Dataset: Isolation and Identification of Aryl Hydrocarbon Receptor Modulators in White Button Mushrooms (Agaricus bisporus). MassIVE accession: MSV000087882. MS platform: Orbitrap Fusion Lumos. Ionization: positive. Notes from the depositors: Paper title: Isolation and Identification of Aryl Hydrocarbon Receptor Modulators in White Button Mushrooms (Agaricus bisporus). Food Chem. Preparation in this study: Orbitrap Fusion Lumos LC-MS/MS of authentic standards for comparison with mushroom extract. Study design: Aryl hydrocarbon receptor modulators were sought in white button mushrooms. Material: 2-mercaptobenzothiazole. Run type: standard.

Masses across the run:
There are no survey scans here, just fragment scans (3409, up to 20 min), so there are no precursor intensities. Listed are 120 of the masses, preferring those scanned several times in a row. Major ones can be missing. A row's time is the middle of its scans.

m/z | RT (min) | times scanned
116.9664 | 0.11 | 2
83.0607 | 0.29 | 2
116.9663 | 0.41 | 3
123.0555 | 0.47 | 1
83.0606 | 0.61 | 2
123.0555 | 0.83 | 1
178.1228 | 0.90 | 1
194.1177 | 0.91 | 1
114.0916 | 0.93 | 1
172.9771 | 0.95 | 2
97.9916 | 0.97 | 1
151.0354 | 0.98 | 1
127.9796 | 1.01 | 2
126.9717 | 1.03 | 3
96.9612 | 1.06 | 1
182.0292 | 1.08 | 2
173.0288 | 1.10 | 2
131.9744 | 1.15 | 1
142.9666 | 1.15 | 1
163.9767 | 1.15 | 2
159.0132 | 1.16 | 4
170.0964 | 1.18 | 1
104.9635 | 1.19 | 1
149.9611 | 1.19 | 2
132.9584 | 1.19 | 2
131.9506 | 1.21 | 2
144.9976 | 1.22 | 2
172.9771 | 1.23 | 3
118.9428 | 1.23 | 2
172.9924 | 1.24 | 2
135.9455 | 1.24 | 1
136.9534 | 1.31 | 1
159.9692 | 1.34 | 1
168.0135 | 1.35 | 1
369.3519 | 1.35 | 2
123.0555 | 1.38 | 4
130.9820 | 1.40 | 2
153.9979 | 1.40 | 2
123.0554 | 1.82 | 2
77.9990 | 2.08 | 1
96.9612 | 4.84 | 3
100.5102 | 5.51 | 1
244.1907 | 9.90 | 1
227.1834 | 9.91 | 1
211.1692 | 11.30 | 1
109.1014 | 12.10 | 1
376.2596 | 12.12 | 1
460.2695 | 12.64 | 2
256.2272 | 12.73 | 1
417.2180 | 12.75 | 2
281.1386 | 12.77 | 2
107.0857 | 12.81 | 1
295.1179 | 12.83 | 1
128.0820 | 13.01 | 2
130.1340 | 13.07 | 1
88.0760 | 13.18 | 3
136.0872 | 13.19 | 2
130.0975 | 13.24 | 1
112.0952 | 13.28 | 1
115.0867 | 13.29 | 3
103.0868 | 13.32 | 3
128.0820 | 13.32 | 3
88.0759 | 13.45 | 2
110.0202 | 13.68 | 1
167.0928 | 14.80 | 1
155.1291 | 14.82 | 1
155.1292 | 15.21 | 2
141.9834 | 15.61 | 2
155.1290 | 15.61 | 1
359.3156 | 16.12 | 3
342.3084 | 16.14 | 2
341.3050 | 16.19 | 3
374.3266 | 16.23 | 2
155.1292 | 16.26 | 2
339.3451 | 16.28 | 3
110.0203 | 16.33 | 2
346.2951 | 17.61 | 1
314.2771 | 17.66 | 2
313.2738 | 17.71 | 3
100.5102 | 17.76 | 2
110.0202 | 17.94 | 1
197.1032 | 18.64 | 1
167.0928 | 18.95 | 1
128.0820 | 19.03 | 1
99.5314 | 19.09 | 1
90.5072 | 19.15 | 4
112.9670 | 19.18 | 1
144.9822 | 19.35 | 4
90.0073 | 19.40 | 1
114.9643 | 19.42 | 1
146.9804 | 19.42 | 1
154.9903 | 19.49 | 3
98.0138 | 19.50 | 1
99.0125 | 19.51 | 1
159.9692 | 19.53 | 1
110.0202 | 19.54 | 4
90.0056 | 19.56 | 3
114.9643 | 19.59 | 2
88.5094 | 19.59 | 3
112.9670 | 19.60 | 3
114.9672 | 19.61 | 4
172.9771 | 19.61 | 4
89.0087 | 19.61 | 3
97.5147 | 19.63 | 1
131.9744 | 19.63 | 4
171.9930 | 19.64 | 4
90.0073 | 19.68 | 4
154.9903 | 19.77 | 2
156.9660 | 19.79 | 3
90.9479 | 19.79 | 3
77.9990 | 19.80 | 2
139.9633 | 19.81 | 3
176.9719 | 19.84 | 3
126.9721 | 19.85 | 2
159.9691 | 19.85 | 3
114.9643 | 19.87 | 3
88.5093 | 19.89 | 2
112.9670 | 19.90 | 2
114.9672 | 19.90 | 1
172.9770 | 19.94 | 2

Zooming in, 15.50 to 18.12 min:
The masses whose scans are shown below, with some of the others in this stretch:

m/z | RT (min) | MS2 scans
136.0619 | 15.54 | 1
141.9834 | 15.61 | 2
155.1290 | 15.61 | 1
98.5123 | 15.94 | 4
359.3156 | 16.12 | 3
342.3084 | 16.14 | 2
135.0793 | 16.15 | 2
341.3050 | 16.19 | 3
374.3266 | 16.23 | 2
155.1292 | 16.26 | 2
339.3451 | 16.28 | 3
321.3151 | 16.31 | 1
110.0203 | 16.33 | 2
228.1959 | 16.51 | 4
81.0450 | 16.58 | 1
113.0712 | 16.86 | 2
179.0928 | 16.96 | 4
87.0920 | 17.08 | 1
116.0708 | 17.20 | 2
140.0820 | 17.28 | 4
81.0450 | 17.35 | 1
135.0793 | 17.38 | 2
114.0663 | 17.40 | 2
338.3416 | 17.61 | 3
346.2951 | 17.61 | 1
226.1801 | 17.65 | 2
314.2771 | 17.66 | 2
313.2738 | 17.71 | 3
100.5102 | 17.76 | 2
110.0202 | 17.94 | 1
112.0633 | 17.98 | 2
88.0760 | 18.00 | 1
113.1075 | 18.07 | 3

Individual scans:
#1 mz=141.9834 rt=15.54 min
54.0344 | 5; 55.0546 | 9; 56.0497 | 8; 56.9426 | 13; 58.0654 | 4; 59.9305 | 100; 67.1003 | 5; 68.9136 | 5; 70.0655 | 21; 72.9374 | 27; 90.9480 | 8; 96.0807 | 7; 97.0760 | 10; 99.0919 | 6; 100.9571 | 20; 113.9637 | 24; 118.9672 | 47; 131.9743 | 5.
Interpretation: Reads as inorganic or metal-containing ion.

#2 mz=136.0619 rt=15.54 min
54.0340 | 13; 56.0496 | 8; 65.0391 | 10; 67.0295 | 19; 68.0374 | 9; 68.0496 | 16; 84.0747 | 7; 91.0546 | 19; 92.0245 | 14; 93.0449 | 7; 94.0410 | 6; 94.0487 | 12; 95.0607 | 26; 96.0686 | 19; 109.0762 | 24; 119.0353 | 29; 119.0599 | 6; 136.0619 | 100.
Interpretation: Composition C5H6N5+; not identified further. A better scan would help confirm this.

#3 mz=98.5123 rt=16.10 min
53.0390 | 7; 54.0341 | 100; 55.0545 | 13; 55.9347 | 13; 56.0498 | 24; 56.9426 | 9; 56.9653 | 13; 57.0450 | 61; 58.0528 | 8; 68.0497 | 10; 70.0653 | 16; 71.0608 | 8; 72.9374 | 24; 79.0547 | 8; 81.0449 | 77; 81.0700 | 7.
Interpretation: Not annotated.

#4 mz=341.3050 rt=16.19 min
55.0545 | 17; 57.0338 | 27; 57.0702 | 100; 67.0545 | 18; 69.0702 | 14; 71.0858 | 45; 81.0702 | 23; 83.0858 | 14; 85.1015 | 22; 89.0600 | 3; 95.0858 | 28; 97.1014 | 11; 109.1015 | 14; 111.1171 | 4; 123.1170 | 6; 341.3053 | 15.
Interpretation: Composition C21H41O3+; not identified further. Class: Glycerolipids.
Peak assignments:
  55.0545 C4H7+
  57.0338 C3H5O+
  57.0702 C4H9+
  67.0545 C5H7+
  69.0702 C5H9+
  71.0858 C5H11+
  81.0702 C6H9+
  83.0858 C6H11+
  85.1015 C6H13+
  95.0858 C7H11+
  97.1014 C7H13+
  109.1015 C8H13+
  111.1171 C8H15+
  123.1170 C9H15+
  341.3053 C21H41O3+ (precursor)

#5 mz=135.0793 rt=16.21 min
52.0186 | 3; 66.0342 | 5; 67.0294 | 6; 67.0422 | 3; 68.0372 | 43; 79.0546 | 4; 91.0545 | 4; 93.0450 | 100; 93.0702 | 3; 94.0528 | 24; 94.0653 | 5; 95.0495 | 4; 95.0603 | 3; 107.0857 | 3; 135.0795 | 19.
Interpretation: Small ions: 94.0653 C6H8N+, 93.0450 C5H5N2+, 67.0294 C3H3N2+.

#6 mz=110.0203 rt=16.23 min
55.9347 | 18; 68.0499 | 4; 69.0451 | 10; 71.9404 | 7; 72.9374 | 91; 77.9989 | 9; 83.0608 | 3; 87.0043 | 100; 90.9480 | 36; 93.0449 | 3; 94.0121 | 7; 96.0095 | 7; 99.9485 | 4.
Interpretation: Reads as inorganic or metal-containing ion.

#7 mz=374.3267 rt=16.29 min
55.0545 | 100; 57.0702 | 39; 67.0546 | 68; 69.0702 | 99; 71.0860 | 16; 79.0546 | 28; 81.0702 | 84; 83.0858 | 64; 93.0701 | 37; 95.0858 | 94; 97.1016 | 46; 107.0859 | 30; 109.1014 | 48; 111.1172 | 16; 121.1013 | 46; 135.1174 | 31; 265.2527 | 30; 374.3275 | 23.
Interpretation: Likely the lipid MG 18:1 (C21H40O4, [M+NH4]+).
Peak assignments:
  55.0545 C4H7+
  57.0702 C4H9+
  67.0546 C5H7+
  69.0702 C5H9+
  71.0860 C5H11+
  79.0546 C6H7+
  81.0702 C6H9+
  83.0858 C6H11+
  93.0701 C7H9+
  95.0858 C7H11+
  97.1016 C7H13+
  107.0859 C8H11+
  109.1014 C8H13+
  111.1172 C8H15+
  121.1013 C9H13+
  135.1174 C10H15+
  265.2527 C18H33O+
  374.3275 C21H44NO4+ (precursor)

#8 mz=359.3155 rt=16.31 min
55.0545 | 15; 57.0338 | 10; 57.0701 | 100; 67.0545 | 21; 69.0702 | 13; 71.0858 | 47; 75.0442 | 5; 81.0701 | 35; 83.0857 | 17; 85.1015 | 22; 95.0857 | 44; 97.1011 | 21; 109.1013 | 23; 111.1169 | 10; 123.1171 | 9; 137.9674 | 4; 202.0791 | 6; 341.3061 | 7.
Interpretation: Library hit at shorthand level: MG 18:0 | C21H42O4 | [M+H]+. The spectrum gives chain length, not branching or attachment site. Compound class: monoacylglycerol.
Peak assignments:
  55.0545 C4H7+
  57.0338 C3H5O+
  57.0701 C4H9+
  67.0545 C5H7+
  69.0702 C5H9+
  71.0858 C5H11+
  75.0442 C3H7O2+
  81.0701 C6H9+
  83.0857 C6H11+
  85.1015 C6H13+
  95.0857 C7H11+
  97.1011 C7H13+
  109.1013 C8H13+
  111.1169 C8H15+
  123.1171 C9H15+
  341.3061 C21H41O3+ (loss of H2O)

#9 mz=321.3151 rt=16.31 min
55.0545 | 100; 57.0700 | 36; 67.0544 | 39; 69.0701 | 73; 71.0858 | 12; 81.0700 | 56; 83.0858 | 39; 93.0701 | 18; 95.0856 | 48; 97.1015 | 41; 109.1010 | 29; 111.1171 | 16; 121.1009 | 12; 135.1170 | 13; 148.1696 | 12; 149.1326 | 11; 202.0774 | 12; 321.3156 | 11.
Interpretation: Ion C22H41O+, likely [M+H-H2O]+ of C22H42O2; structure open. Class: Fatty Acyls.
Peak assignments:
  55.0545 C4H7+
  57.0700 C4H9+
  67.0544 C5H7+
  69.0701 C5H9+
  71.0858 C5H11+
  81.0700 C6H9+
  83.0858 C6H11+
  93.0701 C7H9+
  95.0856 C7H11+
  97.1015 C7H13+
  109.1010 C8H13+
  111.1171 C8H15+
  121.1009 C9H13+
  135.1170 C10H15+
  149.1326 C11H17+
  321.3156 C22H41O+ (precursor)

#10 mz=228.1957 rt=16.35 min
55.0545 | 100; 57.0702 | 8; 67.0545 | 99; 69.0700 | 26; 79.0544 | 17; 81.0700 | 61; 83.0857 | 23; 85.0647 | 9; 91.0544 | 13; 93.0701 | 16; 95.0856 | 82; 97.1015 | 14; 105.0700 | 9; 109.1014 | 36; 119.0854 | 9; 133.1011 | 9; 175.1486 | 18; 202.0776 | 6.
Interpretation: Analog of gabapentin (NCC1(CC(=O)O)CCCCC1); mass difference +56.0626, +C4H8. Likely C13H25NO2, observed as [M+H]+. The link is tentative.
Peak assignments:
  55.0545 C4H7+
  67.0545 C5H7+
  69.0700 C5H9+
  79.0544 C6H7+
  81.0700 C6H9+
  83.0857 C6H11+
  91.0544 C7H7+
  93.0701 C7H9+
  95.0856 C7H11+
  97.1015 C7H13+
  109.1014 C8H13+
  119.0854 C9H11+
  133.1011 C10H13+
  175.1486 C13H19+ (loss of 2 H2O + NH3)

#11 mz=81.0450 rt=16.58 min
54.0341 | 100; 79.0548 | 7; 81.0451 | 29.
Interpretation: Composition C4H5N2+; not identified further. May be an in-source fragment.
Peak assignments:
  54.0341 C3H4N+ (loss of HCN)
  81.0451 C4H5N2+ (precursor)

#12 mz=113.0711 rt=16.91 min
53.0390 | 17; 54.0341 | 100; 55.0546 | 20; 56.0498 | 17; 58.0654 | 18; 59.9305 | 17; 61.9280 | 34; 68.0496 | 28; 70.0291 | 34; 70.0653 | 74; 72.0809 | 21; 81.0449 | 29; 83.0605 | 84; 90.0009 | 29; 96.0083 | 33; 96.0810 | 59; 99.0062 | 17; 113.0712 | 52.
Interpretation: Composition C5H9N2O+; not identified further.
Peak assignments:
  53.0390 C4H5+ (loss of CH4N2O)
  54.0341 C3H4N+ (loss of C2H5NO)
  55.0546 C4H7+ (loss of CH2N2O)
  56.0498 C3H6N+ (loss of C2H3NO)
  58.0654 C3H8N+ (loss of C2HNO)
  68.0496 C4H6N+ (loss of CH3NO)
  70.0291 C3H4NO+ (loss of C2H5N)
  70.0653 C4H8N+ (loss of HNCO)
  81.0449 C4H5N2+ (loss of CH4O)
  83.0605 C4H7N2+ (loss of CH2O)
  113.0712 C5H9N2O+ (precursor)

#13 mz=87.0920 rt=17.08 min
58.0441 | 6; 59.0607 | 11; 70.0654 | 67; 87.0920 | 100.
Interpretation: Composition C4H11N2+; not identified further.
Peak assignments:
  59.0607 C2H7N2+ (loss of C2H4)
  70.0654 C4H8N+ (loss of NH3)
  87.0920 C4H11N2+ (precursor)
Candidates for C4H10N2 [M+H]+, with the chance of each:
  8% 3-iminobutan-2-amine, CC(=N)C(C)N
  3% 2-methylcyclopropane-1,1-diamine, CC1CC1(N)N
  89% other

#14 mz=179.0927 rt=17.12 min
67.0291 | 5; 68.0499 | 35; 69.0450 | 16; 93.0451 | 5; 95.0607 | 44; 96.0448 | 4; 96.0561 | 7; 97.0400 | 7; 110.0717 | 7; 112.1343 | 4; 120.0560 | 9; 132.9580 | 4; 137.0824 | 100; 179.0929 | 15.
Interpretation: Composition C8H11N4O+; not identified further.
Peak assignments:
  67.0291 C3H3N2+
  68.0499 C4H6N+
  69.0450 C3H5N2+
  93.0451 C5H5N2+ (loss of C3H6N2O)
  95.0607 C5H7N2+ (loss of C3H4N2O)
  96.0448 C5H6NO+ (loss of C3H5N3)
  96.0561 C4H6N3+ (loss of C4H5NO)
  97.0400 C4H5N2O+ (loss of C4H6N2)
  110.0717 C5H8N3+ (loss of C3H3NO)
  120.0560 C6H6N3+ (loss of C2H5NO)
  137.0824 C6H9N4+ (loss of C2H2O)
  179.0929 C8H11N4O+ (precursor)

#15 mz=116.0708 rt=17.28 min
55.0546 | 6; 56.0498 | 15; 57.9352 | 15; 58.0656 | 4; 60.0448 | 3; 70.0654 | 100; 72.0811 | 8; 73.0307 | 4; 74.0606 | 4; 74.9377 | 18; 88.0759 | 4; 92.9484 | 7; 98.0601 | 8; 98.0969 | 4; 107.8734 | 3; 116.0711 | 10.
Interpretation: Ion C5H10NO2+, likely [M+H]+ of C5H9NO2; structure open.
Peak assignments:
  55.0546 C4H7+ (loss of CH3NO2)
  56.0498 C3H6N+ (loss of C2H4O2)
  58.0656 C3H8N+ (loss of C2H2O2)
  70.0654 C4H8N+ (loss of CH2O2)
  72.0811 C4H10N+ (loss of CO2)
  74.0606 C3H8NO+ (loss of C2H2O)
  88.0759 C4H10NO+ (loss of CO)
  98.0601 C5H8NO+ (loss of H2O)
  116.0711 C5H10NO2+ (precursor)
Candidates for C5H9NO2 [M+H]+, with the chance of each:
  22% Proline, O=C(O)C1CCCN1
  6% 4-iminopentanoic acid, CC(=N)CCC(=O)O
  72% other

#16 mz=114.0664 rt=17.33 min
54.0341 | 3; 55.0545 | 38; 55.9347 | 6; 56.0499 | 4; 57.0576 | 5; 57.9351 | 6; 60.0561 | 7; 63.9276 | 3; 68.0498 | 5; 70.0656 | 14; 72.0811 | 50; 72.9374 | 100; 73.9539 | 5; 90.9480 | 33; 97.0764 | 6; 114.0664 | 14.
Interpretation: Tentative composition C4H8N3O+. The call may need more than this one scan. Some main peaks are unassigned, so the spectrum may be mixed.

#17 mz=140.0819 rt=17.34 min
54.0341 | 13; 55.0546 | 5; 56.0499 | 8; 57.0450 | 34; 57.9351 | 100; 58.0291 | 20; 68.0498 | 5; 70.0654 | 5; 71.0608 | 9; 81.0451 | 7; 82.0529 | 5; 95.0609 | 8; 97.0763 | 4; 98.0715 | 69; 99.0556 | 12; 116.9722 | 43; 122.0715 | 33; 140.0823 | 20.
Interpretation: Ion C6H10N3O+, likely [M+H]+ of C6H9N3O; structure open.
Peak assignments:
  54.0341 C3H4N+ (loss of C3H6N2O)
  55.0546 C4H7+ (loss of C2H3N3O)
  56.0499 C3H6N+ (loss of C3H4N2O)
  57.0450 C2H5N2+ (loss of C4H5NO)
  58.0291 C2H4NO+ (loss of C4H6N2)
  68.0498 C4H6N+ (loss of C2H4N2O)
  70.0654 C4H8N+ (loss of C2H2N2O)
  71.0608 C3H7N2+ (loss of C3H3NO)
  81.0451 C4H5N2+ (loss of C2H5NO)
  95.0609 C5H7N2+ (loss of CH3NO)
  97.0763 C5H9N2+ (loss of HNCO)
  98.0715 C4H8N3+ (loss of C2H2O)
  99.0556 C4H7N2O+ (loss of C2H3N)
  122.0715 C6H8N3+ (loss of H2O)
  140.0823 C6H10N3O+ (precursor)
Candidates for C6H9N3O [M+H]+, with the chance of each:
  7% 4-Amino-5-hydroxymethyl-2-methylpyrimidine, Cc1ncc(CO)c(=N)[nH]1
  4% N-(1-methylpyrazol-4-yl)acetamide, CC(=O)Nc1cnn(C)c1
  3% N-(5-methyl-1H-pyrazol-4-yl)acetamide, CC(=O)Nc1cn[nH]c1C
  86% other

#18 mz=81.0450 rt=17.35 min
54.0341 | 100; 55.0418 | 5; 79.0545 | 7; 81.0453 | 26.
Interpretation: Tentative composition C4H5N2+. A better scan would help confirm this.
Peak assignments:
  54.0341 C3H4N+ (loss of HCN)
  81.0453 C4H5N2+ (precursor)
Candidates for C4H4N2 [M+H]+, with the chance of each:
  23% Pyrazine, c1cnccn1
  13% Pyrimidine, c1cncnc1
  4% Pyridazine, c1ccnnc1
  60% other

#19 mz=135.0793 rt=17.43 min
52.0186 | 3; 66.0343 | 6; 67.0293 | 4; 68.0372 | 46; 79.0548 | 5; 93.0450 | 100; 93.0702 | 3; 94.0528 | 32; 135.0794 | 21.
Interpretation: Small ions: 93.0450 C5H5N2+, 66.0343 C4H4N+.

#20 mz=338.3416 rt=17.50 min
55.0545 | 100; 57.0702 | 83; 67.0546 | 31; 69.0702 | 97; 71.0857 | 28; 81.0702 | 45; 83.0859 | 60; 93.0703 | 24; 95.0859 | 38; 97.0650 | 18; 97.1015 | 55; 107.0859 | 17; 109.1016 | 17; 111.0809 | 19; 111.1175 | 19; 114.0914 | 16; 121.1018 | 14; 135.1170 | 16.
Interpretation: Ion C22H44NO+, likely [M+H]+ of C22H43NO; structure open. Class: Fatty Acyls.
Peak assignments:
  55.0545 C4H7+
  57.0702 C4H9+
  67.0546 C5H7+
  69.0702 C5H9+
  71.0857 C5H11+
  81.0702 C6H9+
  83.0859 C6H11+
  93.0703 C7H9+
  95.0859 C7H11+
  97.0650 C6H9O+
  97.1015 C7H13+
  107.0859 C8H11+
  109.1016 C8H13+
  111.0809 C7H11O+
  111.1175 C8H15+
  114.0914 C6H12NO+
  121.1018 C9H13+
  135.1170 C10H15+

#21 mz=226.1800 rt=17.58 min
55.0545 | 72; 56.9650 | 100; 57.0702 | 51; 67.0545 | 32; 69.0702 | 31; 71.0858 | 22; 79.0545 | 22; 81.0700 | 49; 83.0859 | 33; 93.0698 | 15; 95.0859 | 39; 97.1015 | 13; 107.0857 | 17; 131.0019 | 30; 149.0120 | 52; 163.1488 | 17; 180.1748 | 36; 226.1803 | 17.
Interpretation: Composition C13H24NO2+; not identified further.
Peak assignments:
  55.0545 C4H7+
  57.0702 C4H9+
  67.0545 C5H7+
  69.0702 C5H9+
  71.0858 C5H11+
  79.0545 C6H7+
  81.0700 C6H9+
  83.0859 C6H11+
  93.0698 C7H9+
  95.0859 C7H11+
  97.1015 C7H13+
  107.0857 C8H11+
  163.1488 C12H19+ (loss of CH5NO2)
  180.1748 C12H22N+ (loss of CH2O2)
  226.1803 C13H24NO2+ (precursor)

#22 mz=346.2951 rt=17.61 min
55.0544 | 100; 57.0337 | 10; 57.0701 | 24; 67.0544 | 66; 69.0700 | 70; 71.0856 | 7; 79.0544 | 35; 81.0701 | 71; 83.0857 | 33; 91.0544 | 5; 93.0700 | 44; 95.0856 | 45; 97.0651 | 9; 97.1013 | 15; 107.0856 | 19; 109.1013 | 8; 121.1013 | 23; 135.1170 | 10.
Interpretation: Ion C19H40NO4+, likely [M+NH4]+ of C19H36O4; structure open.
Peak assignments:
  55.0544 C4H7+
  57.0337 C3H5O+
  57.0701 C4H9+
  67.0544 C5H7+
  69.0700 C5H9+
  71.0856 C5H11+
  79.0544 C6H7+
  81.0701 C6H9+
  83.0857 C6H11+
  91.0544 C7H7+
  93.0700 C7H9+
  95.0856 C7H11+
  97.0651 C6H9O+
  97.1013 C7H13+
  107.0856 C8H11+
  109.1013 C8H13+
  121.1013 C9H13+
  135.1170 C10H15+

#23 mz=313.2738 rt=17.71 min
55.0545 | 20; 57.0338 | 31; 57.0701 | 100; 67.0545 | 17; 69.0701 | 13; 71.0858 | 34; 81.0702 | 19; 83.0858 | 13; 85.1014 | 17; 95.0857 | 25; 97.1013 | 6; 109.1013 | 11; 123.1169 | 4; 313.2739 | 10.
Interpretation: Composition C19H37O3+; not identified further. Class: Glycerolipids.
Peak assignments:
  55.0545 C4H7+
  57.0338 C3H5O+
  57.0701 C4H9+
  67.0545 C5H7+
  69.0701 C5H9+
  71.0858 C5H11+
  81.0702 C6H9+
  83.0858 C6H11+
  85.1014 C6H13+
  95.0857 C7H11+
  97.1013 C7H13+
  109.1013 C8H13+
  313.2739 C19H37O3+ (precursor)

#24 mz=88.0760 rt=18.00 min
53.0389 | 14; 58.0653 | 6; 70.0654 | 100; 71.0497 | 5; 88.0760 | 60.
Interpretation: Ion C4H10NO+, likely [M+H]+ of C4H9NO; structure open.
Peak assignments:
  53.0389 C4H5+ (loss of H2O + NH3)
  58.0653 C3H8N+ (loss of CH2O)
  70.0654 C4H8N+ (loss of H2O)
  71.0497 C4H7O+ (loss of NH3)
  88.0760 C4H10NO+ (precursor)
Candidates for C4H9NO [M+H]+, with the chance of each:
  4% 2-methylazetidin-2-ol, CC1(O)CCN1
  4% 3-aminobut-3-en-2-ol, C=C(N)C(C)O
  3% 1-imino-2-methylpropan-2-ol, CC(C)(O)C=N
  89% other

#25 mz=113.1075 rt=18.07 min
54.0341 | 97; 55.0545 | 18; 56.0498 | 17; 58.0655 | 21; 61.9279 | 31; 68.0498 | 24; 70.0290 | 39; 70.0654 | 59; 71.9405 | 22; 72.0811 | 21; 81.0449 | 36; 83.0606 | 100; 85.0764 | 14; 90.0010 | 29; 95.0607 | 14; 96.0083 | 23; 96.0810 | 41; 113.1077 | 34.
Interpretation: Ion C6H13N2+, likely [M+H]+ of C6H12N2; structure open.
Peak assignments:
  54.0341 C3H4N+ (loss of C3H9N)
  55.0545 C4H7+ (loss of C2H6N2)
  56.0498 C3H6N+ (loss of C3H7N)
  58.0655 C3H8N+ (loss of C3H5N)
  68.0498 C4H6N+ (loss of C2H7N)
  70.0654 C4H8N+ (loss of C2H5N)
  72.0811 C4H10N+ (loss of C2H3N)
  83.0606 C4H7N2+ (loss of C2H6)
  85.0764 C4H9N2+ (loss of C2H4)
  96.0810 C6H10N+ (loss of NH3)
  113.1077 C6H13N2+ (precursor)

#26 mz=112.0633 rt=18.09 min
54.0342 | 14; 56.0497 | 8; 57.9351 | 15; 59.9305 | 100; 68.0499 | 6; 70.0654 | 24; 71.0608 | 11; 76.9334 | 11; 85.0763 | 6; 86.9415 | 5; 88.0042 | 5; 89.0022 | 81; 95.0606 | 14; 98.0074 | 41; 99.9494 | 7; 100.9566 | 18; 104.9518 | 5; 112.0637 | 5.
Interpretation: Small ions: 95.0606 C5H7N2+, 71.0608 C3H7N2+, 70.0654 C4H8N+, 68.0499 C4H6N+, 56.0497 C3H6N+, 54.0342 C3H4N+.

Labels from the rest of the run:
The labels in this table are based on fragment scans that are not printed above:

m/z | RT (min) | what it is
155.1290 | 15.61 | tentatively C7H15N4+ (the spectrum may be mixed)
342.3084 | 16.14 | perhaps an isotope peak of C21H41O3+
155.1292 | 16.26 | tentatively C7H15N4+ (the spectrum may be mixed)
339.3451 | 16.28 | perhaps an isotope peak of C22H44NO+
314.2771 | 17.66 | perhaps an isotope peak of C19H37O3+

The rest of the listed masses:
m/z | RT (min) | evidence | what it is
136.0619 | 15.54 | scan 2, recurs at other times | probably C5H6N5+ (perhaps background, or a peak's tail)
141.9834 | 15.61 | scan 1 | probably an inorganic or metal-containing ion
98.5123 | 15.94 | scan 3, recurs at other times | unknown (perhaps background, or a peak's tail)
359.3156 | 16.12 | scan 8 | putatively MG 18:0, C21H42O4 [M+H]+
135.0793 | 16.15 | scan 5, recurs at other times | unknown (perhaps background, or a peak's tail)
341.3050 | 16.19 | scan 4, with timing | probably [M+H-H2O]+ of the molecule that gives 359.3156 (putatively MG 18:0)
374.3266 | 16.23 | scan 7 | likely MG 18:1, C21H40O4 [M+NH4]+
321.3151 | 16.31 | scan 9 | probably C22H42O2 [M+H-H2O]+
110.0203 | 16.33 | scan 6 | probably an inorganic or metal-containing ion
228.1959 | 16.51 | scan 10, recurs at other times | probably C13H25NO2 [M+H]+ (perhaps background, or a peak's tail)
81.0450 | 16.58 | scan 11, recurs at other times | probably C4H5N2+ (perhaps background, or a peak's tail)
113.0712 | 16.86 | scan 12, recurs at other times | C5H9N2O+ (perhaps background, or a peak's tail)
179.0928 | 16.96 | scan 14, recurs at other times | C8H11N4O+ (perhaps background, or a peak's tail)
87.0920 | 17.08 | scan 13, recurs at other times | C4H11N2+ (perhaps background, or a peak's tail)
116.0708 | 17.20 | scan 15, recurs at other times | probably C5H9NO2 [M+H]+ (perhaps background, or a peak's tail)
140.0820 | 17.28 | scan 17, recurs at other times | probably C6H9N3O [M+H]+ (perhaps background, or a peak's tail)
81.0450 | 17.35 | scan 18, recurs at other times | tentatively C4H5N2+ (perhaps background, or a peak's tail)
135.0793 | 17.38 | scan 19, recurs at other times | unknown (perhaps background, or a peak's tail)
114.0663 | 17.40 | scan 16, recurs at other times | tentatively C4H8N3O+ (the spectrum may be mixed) (perhaps background, or a peak's tail)
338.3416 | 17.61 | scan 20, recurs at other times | probably C22H43NO [M+H]+ (perhaps background, or a peak's tail)
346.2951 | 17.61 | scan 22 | probably C19H36O4 [M+NH4]+
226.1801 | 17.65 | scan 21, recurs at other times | C13H24NO2+ (perhaps background, or a peak's tail)
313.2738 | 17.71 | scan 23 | C19H37O3+
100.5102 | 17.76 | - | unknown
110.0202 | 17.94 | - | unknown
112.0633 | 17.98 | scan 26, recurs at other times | unknown (perhaps background, or a peak's tail)
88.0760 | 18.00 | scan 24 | probably C4H9NO [M+H]+
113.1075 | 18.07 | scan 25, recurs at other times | probably C6H12N2 [M+H]+ (perhaps background, or a peak's tail)

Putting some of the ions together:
- At 16.12 min, 2 masses probably come from one molecule, putatively MG 18:0 (C21H42O4): 359.3156 [M+H]+ and 341.3050 [M+H-H2O]+.